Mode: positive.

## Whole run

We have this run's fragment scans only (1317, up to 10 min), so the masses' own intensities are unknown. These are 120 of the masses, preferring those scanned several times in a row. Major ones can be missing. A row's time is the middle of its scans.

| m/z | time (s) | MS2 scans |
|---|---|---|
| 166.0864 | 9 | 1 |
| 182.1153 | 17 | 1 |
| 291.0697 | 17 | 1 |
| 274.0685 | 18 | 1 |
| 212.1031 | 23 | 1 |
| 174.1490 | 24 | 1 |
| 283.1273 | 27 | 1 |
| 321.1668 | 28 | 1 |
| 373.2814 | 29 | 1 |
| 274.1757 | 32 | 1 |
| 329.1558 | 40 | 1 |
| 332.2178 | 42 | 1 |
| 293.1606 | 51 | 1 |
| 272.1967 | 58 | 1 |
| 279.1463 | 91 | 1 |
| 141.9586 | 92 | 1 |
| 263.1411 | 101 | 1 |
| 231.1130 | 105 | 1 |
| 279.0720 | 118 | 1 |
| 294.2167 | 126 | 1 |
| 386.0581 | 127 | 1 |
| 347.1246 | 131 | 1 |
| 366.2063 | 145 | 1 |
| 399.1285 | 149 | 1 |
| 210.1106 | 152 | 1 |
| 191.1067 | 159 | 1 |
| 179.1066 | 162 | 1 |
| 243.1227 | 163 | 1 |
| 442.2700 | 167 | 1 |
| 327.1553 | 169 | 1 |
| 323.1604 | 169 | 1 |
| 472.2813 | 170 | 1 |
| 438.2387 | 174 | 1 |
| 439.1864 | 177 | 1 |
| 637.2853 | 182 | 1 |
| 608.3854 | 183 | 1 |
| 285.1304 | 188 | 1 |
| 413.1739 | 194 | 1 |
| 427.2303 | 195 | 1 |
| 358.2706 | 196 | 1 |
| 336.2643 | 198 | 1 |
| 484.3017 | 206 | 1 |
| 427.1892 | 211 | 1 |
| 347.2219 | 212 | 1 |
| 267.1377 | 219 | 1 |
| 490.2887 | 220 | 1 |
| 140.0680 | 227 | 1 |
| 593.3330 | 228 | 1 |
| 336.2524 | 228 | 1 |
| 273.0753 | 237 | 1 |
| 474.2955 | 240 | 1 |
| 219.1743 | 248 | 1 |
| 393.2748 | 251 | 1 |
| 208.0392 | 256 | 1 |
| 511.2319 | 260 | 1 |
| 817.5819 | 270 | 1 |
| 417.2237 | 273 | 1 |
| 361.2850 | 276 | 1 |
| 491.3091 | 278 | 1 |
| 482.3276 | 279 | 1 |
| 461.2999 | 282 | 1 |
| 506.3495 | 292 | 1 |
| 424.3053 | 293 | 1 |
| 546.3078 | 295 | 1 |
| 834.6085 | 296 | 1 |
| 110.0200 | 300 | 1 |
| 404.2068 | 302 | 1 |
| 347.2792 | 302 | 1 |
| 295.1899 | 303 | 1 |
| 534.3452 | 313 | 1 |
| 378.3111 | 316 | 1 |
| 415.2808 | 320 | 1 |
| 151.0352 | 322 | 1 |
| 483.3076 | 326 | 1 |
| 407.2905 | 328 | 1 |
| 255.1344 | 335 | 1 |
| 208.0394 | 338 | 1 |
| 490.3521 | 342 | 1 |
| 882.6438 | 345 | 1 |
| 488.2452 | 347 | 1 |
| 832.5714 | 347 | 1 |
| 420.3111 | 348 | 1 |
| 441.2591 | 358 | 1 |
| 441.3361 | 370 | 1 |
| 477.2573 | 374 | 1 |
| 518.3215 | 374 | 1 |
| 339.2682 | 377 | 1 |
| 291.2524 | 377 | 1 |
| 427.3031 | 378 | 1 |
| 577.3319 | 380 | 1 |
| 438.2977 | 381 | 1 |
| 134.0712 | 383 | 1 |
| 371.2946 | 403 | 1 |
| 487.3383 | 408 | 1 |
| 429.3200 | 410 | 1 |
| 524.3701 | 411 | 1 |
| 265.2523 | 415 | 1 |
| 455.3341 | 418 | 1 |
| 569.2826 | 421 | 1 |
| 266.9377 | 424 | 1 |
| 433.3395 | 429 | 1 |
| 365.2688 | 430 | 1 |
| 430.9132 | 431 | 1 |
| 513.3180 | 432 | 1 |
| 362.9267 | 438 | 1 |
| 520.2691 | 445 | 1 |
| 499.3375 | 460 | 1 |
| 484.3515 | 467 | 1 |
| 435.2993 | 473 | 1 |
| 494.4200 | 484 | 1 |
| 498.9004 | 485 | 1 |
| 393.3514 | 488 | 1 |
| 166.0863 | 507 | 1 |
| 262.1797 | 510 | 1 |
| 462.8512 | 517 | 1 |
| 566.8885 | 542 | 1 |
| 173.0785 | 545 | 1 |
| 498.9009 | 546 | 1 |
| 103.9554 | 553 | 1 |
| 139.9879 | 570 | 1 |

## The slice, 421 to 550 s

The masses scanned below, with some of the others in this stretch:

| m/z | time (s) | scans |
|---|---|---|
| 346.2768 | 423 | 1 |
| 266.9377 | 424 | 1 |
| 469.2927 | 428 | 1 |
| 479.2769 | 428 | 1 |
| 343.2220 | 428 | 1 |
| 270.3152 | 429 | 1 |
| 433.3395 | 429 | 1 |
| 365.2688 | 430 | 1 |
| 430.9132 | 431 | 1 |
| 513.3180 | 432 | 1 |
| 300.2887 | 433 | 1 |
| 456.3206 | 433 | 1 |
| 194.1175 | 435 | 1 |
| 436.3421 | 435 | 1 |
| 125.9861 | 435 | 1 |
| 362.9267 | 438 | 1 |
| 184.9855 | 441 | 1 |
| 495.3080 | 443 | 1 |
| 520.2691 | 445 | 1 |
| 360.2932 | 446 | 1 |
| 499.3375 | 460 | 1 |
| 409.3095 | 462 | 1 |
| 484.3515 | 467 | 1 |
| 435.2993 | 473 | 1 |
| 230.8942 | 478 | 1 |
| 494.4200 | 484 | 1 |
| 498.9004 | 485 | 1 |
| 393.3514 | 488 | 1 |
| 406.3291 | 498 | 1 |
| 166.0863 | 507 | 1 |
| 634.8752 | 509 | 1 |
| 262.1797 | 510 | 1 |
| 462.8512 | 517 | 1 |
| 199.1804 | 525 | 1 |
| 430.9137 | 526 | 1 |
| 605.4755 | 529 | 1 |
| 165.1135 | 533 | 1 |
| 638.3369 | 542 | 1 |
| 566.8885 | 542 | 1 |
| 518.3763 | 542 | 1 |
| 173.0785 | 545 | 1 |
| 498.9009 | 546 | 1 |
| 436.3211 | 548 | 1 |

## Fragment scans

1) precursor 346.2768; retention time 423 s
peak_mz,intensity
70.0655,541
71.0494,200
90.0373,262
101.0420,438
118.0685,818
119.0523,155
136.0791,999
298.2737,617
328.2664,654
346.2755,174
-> Likely formula C19H39NO2S ([M+H]+, ion C19H40NO2S+).
Peaks:
- 70.0655 C4H8N+
- 71.0494 C4H7O+
- 90.0373 C3H8NS+
- 101.0420 C5H9S+
- 118.0685 C5H12NS+
- 119.0523 C5H11OS+
- 136.0791 C5H14NOS+
- 298.2737 C18H36NO2+ (loss of CH4S)
- 328.2664 C19H38NOS+ (loss of H2O)
- 346.2755 C19H40NO2S+ (precursor)

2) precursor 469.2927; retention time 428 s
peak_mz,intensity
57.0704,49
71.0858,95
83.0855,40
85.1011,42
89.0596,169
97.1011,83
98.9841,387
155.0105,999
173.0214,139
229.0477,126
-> Likely formula C22H45O8P ([M+H]+, ion C22H46O8P+). Likely class: Glycerophospholipids.
Peaks:
- 57.0704 C4H9+
- 71.0858 C5H11+
- 83.0855 C6H11+
- 85.1011 C6H13+
- 89.0596 C4H9O2+
- 97.1011 C7H13+
- 98.9841 H4O4P+
- 155.0105 C3H8O5P+
- 173.0214 C3H10O6P+
- 229.0477 C6H14O7P+

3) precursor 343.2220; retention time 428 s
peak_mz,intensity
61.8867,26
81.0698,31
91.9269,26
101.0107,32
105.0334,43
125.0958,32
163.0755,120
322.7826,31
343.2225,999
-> Tentative formulas, best first: C17H31N2O5+ 0.41. Fragments with one fitting formula: 81.0698 C6H9+.

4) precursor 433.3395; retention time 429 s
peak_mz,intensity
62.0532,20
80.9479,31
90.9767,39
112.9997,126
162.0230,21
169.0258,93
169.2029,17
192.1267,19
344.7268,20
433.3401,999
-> Ion formula probably C26H45N2O3+. A better scan would help confirm this.

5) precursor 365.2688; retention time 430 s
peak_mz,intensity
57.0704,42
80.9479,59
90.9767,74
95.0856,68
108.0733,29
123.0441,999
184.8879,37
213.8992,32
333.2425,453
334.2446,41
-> Likely formula C22H36O4 ([M+H]+, ion C22H37O4+).
Peaks:
- 57.0704 C4H9+
- 95.0856 C7H11+
- 123.0441 C7H7O2+
- 333.2425 C21H33O3+ (loss of CH4O)

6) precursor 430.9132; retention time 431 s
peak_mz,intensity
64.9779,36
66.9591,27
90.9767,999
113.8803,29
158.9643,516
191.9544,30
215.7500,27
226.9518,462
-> Reads as salt cluster ion.

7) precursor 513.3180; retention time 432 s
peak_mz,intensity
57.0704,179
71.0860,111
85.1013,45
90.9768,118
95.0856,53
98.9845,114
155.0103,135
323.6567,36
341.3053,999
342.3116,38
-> A weak lead: LPG 18:0, C24H49O9P, [M+H]+.
Peaks:
- 57.0704 C4H9+
- 71.0860 C5H11+
- 85.1013 C6H13+
- 95.0856 C7H11+
- 98.9845 H4O4P+
- 155.0103 C3H8O5P+
- 341.3053 C21H41O3+ (loss of C3H9O6P)

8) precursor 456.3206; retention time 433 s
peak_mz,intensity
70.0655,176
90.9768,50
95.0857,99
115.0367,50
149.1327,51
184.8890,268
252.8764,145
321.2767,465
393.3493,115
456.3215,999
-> Fragments with one fitting formula: 149.1327 C11H17+, 95.0857 C7H11+, 70.0655 C4H8N+. Often a marker: 70.0655 (proline immonium); isomers are possible.

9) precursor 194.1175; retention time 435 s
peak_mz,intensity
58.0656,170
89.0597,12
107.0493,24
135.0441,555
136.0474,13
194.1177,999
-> Tentatively (4-carboxyphenyl)methyl-trimethylazanium, C[N+](C)(C)Cc1ccc(C(=O)O)cc1 (C11H16NO2, [M]+).
Peaks:
- 58.0656 C3H8N+ (loss of C8H8O2)
- 107.0493 C7H7O+ (loss of C4H9NO)
- 135.0441 C8H7O2+ (loss of C3H9N)
- 194.1177 C11H16NO2+ (precursor)
Chance of each structure for C11H16NO2 [M]+:
- (4-carboxyphenyl)methyl-trimethylazanium, C[N+](C)(C)Cc1ccc(C(=O)O)cc1: 58%
- (3-carboxyphenyl)methyl-trimethylazanium, C[N+](C)(C)Cc1cccc(C(=O)O)c1: 6%
- something else: 36%

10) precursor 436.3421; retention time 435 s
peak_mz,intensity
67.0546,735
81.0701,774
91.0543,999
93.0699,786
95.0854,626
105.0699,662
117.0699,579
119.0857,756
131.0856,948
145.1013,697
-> A weak lead: MG 23:5, C26H42O4, [M+NH4]+.
Peaks:
- 67.0546 C5H7+
- 81.0701 C6H9+
- 91.0543 C7H7+
- 93.0699 C7H9+
- 95.0854 C7H11+
- 105.0699 C8H9+
- 117.0699 C9H9+
- 119.0857 C9H11+
- 131.0856 C10H11+
- 145.1013 C11H13+

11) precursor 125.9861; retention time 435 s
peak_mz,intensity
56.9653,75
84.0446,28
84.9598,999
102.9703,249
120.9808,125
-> Probably not a sample metabolite as such: calcium adduct ion, CaC3H4NO2+.

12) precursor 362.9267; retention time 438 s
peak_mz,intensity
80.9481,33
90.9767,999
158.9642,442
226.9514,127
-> Reads as salt cluster ion.

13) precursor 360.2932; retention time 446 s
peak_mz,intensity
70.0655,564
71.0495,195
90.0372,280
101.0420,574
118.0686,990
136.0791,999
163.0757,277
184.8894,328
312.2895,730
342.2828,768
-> Likely formula C20H41NO2S ([M+H]+, ion C20H42NO2S+).
Peaks:
- 70.0655 C4H8N+
- 71.0495 C4H7O+
- 90.0372 C3H8NS+
- 101.0420 C5H9S+
- 118.0686 C5H12NS+
- 136.0791 C5H14NOS+
- 312.2895 C19H38NO2+ (loss of CH4S)
- 342.2828 C20H40NOS+ (loss of H2O)

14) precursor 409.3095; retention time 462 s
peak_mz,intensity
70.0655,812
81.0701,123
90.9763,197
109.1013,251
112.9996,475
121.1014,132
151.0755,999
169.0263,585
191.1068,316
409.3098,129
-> Fragments with one fitting formula: 121.1014 C9H13+, 109.1013 C8H13+, 81.0701 C6H9+, 70.0655 C4H8N+. Often a marker: 70.0655 (proline immonium); isomers are possible.

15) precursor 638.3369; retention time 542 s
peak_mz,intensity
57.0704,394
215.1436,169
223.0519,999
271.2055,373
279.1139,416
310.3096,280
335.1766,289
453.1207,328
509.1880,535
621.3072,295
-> Ion formula C33H54NO7P2+; adduct and structure open.
Peaks:
- 57.0704 C4H9+
- 215.1436 C15H19O+
- 223.0519 C11H12O3P+
- 271.2055 C19H27O+
- 279.1139 C15H20O3P+
- 310.3096 C20H40NO+
- 453.1207 C21H27O7P2+ (loss of C12H27N)
- 509.1880 C25H35O7P2+ (loss of C8H19N)

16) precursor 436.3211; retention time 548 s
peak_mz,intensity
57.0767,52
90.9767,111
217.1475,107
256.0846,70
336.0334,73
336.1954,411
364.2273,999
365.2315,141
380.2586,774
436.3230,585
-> Tentative formulas, best first: C29H42NO2+ 0.56. If right, neutral C29H41NO2, [M+H]+. If C29H42NO2+: assigned product ions: 380.2586 C25H34NO2+, 364.2273 C24H30NO2+, 336.1954 C22H26NO2+. Neutral losses: C4H8 to 380.2586.

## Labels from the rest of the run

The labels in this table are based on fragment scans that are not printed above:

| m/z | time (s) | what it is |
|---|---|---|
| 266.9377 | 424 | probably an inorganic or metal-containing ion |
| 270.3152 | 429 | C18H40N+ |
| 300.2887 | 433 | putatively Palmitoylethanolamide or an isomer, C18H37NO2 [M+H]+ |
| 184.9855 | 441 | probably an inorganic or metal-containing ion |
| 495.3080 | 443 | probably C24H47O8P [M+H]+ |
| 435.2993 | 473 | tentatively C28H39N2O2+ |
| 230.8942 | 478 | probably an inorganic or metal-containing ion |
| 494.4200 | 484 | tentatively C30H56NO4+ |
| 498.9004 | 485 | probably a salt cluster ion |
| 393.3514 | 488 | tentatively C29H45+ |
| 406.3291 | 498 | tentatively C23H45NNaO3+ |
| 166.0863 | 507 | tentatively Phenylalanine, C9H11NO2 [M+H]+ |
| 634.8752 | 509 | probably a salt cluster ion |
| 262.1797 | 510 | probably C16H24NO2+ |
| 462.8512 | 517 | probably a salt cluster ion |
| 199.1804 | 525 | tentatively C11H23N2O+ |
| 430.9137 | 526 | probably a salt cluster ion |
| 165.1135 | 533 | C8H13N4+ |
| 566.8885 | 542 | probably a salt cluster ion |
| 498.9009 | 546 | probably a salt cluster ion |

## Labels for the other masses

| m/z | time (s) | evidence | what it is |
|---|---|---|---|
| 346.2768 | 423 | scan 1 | probably C19H39NO2S [M+H]+ |
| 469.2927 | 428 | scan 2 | probably C22H45O8P [M+H]+ |
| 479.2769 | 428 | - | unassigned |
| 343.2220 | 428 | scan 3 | unassigned |
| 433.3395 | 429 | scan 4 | tentatively C26H45N2O3+ |
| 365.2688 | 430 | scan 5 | probably C22H36O4 [M+H]+ |
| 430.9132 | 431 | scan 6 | probably a salt cluster ion |
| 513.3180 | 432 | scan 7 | tentatively LPG 18:0, C24H49O9P [M+H]+ |
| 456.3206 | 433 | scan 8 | unassigned |
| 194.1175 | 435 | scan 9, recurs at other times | tentatively (4-carboxyphenyl)methyl-trimethylazanium, C11H16NO2 [M]+, usually a lab contaminant (perhaps background, or a peak's tail) |
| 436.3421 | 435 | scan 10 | tentatively MG 23:5, C26H42O4 [M+NH4]+ |
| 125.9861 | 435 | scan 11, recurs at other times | probably a calcium adduct ion (perhaps background, or a peak's tail) |
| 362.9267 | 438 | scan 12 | probably a salt cluster ion |
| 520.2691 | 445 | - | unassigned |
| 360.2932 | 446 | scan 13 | probably C20H41NO2S [M+H]+ |
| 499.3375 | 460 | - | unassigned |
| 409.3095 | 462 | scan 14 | unassigned |
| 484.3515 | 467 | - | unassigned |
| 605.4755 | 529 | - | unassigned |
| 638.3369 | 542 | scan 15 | C33H54NO7P2+ |
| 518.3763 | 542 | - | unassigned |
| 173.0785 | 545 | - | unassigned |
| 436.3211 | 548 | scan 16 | unassigned |